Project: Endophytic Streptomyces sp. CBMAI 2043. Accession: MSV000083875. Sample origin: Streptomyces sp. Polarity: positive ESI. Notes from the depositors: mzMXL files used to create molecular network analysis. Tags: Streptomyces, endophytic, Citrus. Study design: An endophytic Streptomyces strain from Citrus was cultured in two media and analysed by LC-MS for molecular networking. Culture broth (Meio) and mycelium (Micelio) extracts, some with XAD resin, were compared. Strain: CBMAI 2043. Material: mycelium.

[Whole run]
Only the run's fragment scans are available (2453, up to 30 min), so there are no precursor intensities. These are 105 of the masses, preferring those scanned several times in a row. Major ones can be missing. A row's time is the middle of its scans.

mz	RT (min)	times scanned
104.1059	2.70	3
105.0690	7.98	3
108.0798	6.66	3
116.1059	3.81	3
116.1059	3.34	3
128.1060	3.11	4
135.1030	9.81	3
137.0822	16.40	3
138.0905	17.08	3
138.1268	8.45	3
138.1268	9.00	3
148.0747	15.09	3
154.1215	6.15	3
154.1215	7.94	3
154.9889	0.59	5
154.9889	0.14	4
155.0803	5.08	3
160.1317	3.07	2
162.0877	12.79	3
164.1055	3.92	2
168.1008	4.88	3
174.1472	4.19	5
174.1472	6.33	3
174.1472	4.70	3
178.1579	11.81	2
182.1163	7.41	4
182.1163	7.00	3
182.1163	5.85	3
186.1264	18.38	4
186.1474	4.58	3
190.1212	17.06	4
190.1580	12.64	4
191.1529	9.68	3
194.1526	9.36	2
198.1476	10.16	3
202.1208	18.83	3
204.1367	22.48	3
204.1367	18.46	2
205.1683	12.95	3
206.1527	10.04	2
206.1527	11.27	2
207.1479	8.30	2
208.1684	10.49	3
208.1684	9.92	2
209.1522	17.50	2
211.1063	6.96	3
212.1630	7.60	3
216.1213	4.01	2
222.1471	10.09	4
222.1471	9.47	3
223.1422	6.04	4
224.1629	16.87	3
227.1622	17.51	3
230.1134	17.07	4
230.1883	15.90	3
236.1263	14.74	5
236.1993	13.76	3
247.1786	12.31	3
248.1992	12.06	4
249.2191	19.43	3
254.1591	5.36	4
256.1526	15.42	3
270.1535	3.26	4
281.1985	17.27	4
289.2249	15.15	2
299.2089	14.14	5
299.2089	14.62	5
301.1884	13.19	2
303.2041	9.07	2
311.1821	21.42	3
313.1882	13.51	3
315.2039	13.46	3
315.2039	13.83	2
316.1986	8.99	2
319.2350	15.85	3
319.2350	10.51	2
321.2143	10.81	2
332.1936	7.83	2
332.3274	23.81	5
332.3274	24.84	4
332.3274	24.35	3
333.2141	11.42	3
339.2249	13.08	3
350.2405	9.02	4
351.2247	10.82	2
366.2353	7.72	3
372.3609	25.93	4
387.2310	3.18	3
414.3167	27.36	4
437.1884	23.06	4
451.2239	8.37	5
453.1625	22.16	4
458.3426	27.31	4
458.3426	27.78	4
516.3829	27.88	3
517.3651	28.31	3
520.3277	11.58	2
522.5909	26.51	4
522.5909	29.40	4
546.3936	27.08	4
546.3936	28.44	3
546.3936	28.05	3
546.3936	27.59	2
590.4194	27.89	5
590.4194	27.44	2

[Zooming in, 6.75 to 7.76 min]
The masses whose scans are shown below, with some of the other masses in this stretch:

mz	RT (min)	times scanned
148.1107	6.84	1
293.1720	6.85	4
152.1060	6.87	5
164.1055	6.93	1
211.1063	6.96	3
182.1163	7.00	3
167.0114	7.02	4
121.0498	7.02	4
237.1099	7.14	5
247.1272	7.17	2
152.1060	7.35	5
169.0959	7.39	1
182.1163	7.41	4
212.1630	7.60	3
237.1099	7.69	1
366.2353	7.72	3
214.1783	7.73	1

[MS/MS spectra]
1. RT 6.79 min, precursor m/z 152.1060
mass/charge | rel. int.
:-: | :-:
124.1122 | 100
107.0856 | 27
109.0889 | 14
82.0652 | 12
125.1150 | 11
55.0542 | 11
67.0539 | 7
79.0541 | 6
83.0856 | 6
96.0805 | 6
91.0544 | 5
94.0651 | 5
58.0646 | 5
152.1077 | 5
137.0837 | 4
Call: Fragments: 124.1122 C8H14N+, 107.0856 C8H11+. The ion is C9H14NO+. Confidence 0.99.

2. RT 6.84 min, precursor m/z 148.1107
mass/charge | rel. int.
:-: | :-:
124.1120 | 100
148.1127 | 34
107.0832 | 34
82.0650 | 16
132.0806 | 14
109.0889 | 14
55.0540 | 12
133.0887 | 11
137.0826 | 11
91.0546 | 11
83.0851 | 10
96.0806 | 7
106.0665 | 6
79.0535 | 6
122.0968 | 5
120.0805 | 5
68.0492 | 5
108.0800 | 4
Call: Best ion formula, uncertain: C10H14N+.

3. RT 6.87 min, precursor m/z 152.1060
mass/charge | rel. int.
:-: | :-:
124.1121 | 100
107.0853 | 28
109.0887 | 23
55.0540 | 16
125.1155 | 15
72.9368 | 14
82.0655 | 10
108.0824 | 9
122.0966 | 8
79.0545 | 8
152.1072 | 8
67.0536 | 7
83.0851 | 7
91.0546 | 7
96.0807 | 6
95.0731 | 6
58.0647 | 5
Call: Fragment formulas: 124.1121 C8H14N+, 107.0853 C8H11+, 82.0655 C5H8N+, 55.0540 C4H7+. Ion C9H14NO+, likely [M+H]+ of C9H13NO; structure open. Confidence 0.84.

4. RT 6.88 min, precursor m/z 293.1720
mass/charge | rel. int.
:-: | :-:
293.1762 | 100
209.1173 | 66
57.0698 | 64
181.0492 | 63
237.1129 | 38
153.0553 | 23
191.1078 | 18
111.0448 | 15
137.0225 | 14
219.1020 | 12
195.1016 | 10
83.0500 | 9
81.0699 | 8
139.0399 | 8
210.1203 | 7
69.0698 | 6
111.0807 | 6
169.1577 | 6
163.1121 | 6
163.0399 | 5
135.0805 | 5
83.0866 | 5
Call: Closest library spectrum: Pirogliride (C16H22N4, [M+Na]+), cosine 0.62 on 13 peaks; too weak to name it. Candidate ion formulas, none certain: C17H25O4+, score 0.80. The first would be C17H24O4 as [M+H]+. Neutral losses: C4H8 to 237.1129. Fragments with one fitting formula: 111.0448 C6H7O2+, 83.0500 C5H7O+, 81.0699 C6H9+, 69.0698 C5H9+, 57.0698 C4H9+.

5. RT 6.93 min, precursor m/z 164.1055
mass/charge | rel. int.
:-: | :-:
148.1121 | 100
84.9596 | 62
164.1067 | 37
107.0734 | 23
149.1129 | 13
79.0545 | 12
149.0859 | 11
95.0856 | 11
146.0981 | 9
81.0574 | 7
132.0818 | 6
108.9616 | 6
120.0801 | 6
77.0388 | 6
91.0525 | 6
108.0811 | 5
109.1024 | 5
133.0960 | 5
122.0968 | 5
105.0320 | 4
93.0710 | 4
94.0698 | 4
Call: Ion C10H14NO+, likely [M+H]+ of C10H13NO; structure open.

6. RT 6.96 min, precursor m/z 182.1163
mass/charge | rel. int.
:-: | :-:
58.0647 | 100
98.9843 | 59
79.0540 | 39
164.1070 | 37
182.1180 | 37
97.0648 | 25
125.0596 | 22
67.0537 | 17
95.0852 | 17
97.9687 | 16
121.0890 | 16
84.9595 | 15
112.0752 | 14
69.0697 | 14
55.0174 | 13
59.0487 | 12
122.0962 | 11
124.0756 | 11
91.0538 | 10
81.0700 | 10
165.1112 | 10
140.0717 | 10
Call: Peaks explained: 164.1070 C10H14NO+, 125.0596 C7H9O2+, 97.0648 C6H9O+, 79.0540 C6H7+, 67.0537 C5H7+, 58.0647 C3H8N+. Ion C10H16NO2+, likely [M+H]+ of C10H15NO2; structure open. Confidence 0.88.

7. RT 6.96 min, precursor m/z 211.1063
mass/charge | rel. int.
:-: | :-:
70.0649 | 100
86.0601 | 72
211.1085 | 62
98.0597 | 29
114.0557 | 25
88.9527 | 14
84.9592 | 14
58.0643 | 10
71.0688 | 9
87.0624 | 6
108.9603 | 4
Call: Ion C10H15N2O3+, likely [M+H]+ of C10H14N2O3; structure open. Confidence 0.83. Likely class: Carboxylic acids and derivatives.
Candidates for C10H14N2O3 [M+H]+, with the chance of each:
- Cyclic-Pro-hyp, O=C1C2CC(O)CN2C(=O)C2CCCN12 0.53
- C=CCC1C(=O)N2CCCC2C(=O)N1O 0.06
- not listed 0.41

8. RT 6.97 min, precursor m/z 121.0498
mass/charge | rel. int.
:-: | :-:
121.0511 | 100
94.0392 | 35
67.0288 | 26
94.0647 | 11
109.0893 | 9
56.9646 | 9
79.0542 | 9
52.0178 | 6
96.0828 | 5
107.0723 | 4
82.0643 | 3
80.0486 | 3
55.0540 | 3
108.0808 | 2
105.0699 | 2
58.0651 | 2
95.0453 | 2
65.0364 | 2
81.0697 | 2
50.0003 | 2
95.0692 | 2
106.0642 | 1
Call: Peaks explained: 94.0392 C4H4N3+, 67.0288 C3H3N2+, 52.0178 C3H2N+. Ion C5H5N4+, likely [M+H]+ of C5H4N4; structure open. Confidence 0.98.
Candidates for C5H4N4 [M+H]+, with the chance of each:
- Purine, c1ncc2nc[nH]c2n1 0.19
- 1H-pyrrolo[2,3-d]imidazol-5-imine, N=C1C=c2[nH]cnc2=N1 0.06
- 2-(1H-azirin-2-yl)-1,3,5-triazine, C1=C(c2ncncn2)N1 0.04
- 2,4,7,8-tetrazabicyclo[4.2.1]nona-1(8),2,4,6(9)-tetraene, C1=NC=Nc2cc1[nH]n2 0.04
- not listed 0.67

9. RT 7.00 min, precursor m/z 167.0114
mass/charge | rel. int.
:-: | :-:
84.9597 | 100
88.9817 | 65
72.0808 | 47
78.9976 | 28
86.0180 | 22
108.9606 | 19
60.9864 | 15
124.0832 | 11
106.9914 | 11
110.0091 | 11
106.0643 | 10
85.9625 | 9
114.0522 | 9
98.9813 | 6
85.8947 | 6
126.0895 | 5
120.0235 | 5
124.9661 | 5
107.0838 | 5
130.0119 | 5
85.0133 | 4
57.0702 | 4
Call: Reads as inorganic or metal-containing ion. Confidence 0.80.

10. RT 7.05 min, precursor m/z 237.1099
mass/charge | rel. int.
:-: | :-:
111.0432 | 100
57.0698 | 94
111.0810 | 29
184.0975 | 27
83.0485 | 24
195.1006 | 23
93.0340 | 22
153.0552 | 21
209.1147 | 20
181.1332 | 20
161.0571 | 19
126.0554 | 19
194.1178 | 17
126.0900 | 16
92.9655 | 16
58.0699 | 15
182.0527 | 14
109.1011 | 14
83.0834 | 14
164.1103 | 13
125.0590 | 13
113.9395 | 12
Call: Fragment formulas: 111.0810 C7H11O+, 111.0432 C6H7O2+, 57.0698 C4H9+. Best ion formula, uncertain: C13H17O4+.

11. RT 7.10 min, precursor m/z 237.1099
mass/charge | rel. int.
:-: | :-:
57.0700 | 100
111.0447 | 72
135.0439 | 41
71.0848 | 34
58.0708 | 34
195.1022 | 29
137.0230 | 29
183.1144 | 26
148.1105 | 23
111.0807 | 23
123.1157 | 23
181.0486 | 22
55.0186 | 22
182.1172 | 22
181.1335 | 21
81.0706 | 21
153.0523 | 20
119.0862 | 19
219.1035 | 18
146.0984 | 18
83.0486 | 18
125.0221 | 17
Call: Fragment formulas: 135.0439 C8H7O2+, 111.0447 C6H7O2+, 57.0700 C4H9+. The ion is C13H17O4+. Confidence 0.97.
Candidates for C13H16O4 [M+H]+, with the chance of each:
- COc1cc2c(cc1OC)C(=O)CC(C)(C)O2 0.13
- not listed 0.87

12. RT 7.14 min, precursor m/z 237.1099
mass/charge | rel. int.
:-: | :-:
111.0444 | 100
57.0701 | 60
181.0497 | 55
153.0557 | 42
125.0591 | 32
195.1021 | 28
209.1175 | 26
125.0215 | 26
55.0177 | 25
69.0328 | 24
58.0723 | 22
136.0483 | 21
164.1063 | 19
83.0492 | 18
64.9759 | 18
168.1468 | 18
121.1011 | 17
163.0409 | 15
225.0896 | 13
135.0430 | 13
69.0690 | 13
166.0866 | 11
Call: The ion is C13H17O4+. Confidence 0.98.

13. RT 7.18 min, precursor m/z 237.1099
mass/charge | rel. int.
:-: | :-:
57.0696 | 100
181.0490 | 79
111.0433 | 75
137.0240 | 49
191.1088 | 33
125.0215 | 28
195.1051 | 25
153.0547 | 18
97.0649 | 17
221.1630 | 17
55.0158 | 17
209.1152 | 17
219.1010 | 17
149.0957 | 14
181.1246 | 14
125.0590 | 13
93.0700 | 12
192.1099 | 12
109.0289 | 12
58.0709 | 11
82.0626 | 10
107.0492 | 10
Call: The ion is C13H17O4+. Confidence 0.99.

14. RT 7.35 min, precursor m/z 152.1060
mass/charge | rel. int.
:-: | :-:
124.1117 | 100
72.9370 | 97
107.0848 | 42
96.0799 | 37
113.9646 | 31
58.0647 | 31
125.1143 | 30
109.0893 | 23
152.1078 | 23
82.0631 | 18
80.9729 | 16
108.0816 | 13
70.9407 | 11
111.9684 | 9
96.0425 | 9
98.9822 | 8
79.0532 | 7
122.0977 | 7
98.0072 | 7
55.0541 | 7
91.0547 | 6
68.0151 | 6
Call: The ion is C9H14NO+. Confidence 1.00.

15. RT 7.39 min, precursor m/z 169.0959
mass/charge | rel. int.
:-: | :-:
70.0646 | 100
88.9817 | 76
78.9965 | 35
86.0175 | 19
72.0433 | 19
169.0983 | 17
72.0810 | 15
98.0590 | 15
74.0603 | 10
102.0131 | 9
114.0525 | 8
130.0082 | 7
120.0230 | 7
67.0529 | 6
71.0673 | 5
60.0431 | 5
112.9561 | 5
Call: Ion C8H13N2O2+, likely [M+H]+ of C8H12N2O2; structure open.

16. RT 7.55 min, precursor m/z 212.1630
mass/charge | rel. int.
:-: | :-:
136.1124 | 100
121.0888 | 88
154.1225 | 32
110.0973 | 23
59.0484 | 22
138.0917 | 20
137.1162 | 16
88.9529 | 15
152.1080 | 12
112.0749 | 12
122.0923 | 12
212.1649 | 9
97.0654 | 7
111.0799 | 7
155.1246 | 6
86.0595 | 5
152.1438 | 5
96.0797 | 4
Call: The ion is C12H22NO2+. Confidence 0.99.

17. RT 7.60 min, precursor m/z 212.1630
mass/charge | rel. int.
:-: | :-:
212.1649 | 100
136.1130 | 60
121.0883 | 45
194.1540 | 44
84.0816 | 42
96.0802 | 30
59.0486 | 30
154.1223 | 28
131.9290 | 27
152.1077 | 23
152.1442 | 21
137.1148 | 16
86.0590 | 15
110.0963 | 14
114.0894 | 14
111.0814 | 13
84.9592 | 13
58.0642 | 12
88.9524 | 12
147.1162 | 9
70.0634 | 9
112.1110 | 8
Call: The ion is C12H22NO2+. Confidence 1.00.

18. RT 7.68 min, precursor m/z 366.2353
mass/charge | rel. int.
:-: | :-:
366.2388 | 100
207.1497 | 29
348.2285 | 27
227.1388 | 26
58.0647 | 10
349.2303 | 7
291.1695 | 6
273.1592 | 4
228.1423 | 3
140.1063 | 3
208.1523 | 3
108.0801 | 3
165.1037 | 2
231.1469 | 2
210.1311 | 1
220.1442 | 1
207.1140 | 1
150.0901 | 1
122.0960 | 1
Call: Ion C19H32N3O4+, likely [M+H]+ of C19H31N3O4; structure open. Confidence 0.90.

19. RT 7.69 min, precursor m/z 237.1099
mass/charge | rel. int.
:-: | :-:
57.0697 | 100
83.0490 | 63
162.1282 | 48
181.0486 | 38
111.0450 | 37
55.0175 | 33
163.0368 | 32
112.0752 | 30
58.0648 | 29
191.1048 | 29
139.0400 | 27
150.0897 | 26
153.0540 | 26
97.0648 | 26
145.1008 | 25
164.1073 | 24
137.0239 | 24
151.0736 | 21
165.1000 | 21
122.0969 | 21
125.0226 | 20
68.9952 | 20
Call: The ion is C13H17O4+.

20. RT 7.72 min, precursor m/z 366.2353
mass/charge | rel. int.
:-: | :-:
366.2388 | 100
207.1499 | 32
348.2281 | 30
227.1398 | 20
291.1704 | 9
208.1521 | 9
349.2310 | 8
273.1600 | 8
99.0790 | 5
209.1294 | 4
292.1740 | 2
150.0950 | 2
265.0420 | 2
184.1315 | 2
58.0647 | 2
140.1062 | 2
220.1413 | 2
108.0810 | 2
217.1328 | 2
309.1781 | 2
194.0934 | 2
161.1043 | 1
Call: Ion C19H32N3O4+, likely [M+H]+ of C19H31N3O4; structure open. Confidence 0.89.

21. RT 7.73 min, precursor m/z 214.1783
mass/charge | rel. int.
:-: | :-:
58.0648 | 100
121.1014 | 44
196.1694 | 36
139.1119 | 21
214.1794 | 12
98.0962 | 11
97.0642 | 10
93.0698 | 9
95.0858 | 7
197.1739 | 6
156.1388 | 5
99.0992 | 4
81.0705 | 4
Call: Level 3: related to the [M+H]+ ion of 3-hydroxynonanoyl alanine, CCCCCCC(O)CC(=O)NC(C)C(=O)O, with -O2 (-31.9898 Da). Likely C12H23NO2, observed as [M+H]+. The link is tentative.

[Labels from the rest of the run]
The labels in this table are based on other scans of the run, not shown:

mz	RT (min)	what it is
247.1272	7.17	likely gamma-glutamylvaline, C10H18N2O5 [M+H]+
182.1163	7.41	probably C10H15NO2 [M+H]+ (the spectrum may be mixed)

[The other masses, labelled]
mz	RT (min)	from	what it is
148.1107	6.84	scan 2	tentatively C10H14N+
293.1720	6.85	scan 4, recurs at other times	unassigned (perhaps background, or a peak's tail)
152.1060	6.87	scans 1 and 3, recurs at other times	probably C9H13NO [M+H]+ (perhaps background, or a peak's tail)
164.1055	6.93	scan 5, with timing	probably [M+H-H2O]+ of the molecule that gives 182.1163 (C10H15NO2)
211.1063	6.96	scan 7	probably C10H14N2O3 [M+H]+
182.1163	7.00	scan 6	probably C10H15NO2 [M+H]+
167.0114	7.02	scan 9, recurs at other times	probably an inorganic or metal-containing ion (perhaps background, or a peak's tail)
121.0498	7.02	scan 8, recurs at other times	probably C5H4N4 [M+H]+ (perhaps background, or a peak's tail)
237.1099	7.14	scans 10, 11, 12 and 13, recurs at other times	tentatively C13H17O4+ (perhaps background, or a peak's tail)
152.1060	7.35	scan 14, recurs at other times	C9H14NO+ (perhaps background, or a peak's tail)
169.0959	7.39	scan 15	probably C8H12N2O2 [M+H]+
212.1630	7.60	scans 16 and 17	C12H22NO2+
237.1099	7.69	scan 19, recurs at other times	probably C13H17O4+ (perhaps background, or a peak's tail)
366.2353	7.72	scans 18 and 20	probably C19H31N3O4 [M+H]+
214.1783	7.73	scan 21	probably C12H23NO2 [M+H]+

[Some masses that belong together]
- At 7.00 min, 2 masses probably come from one molecule, C10H15NO2: 182.1163 [M+H]+ and 164.1055 [M+H-H2O]+.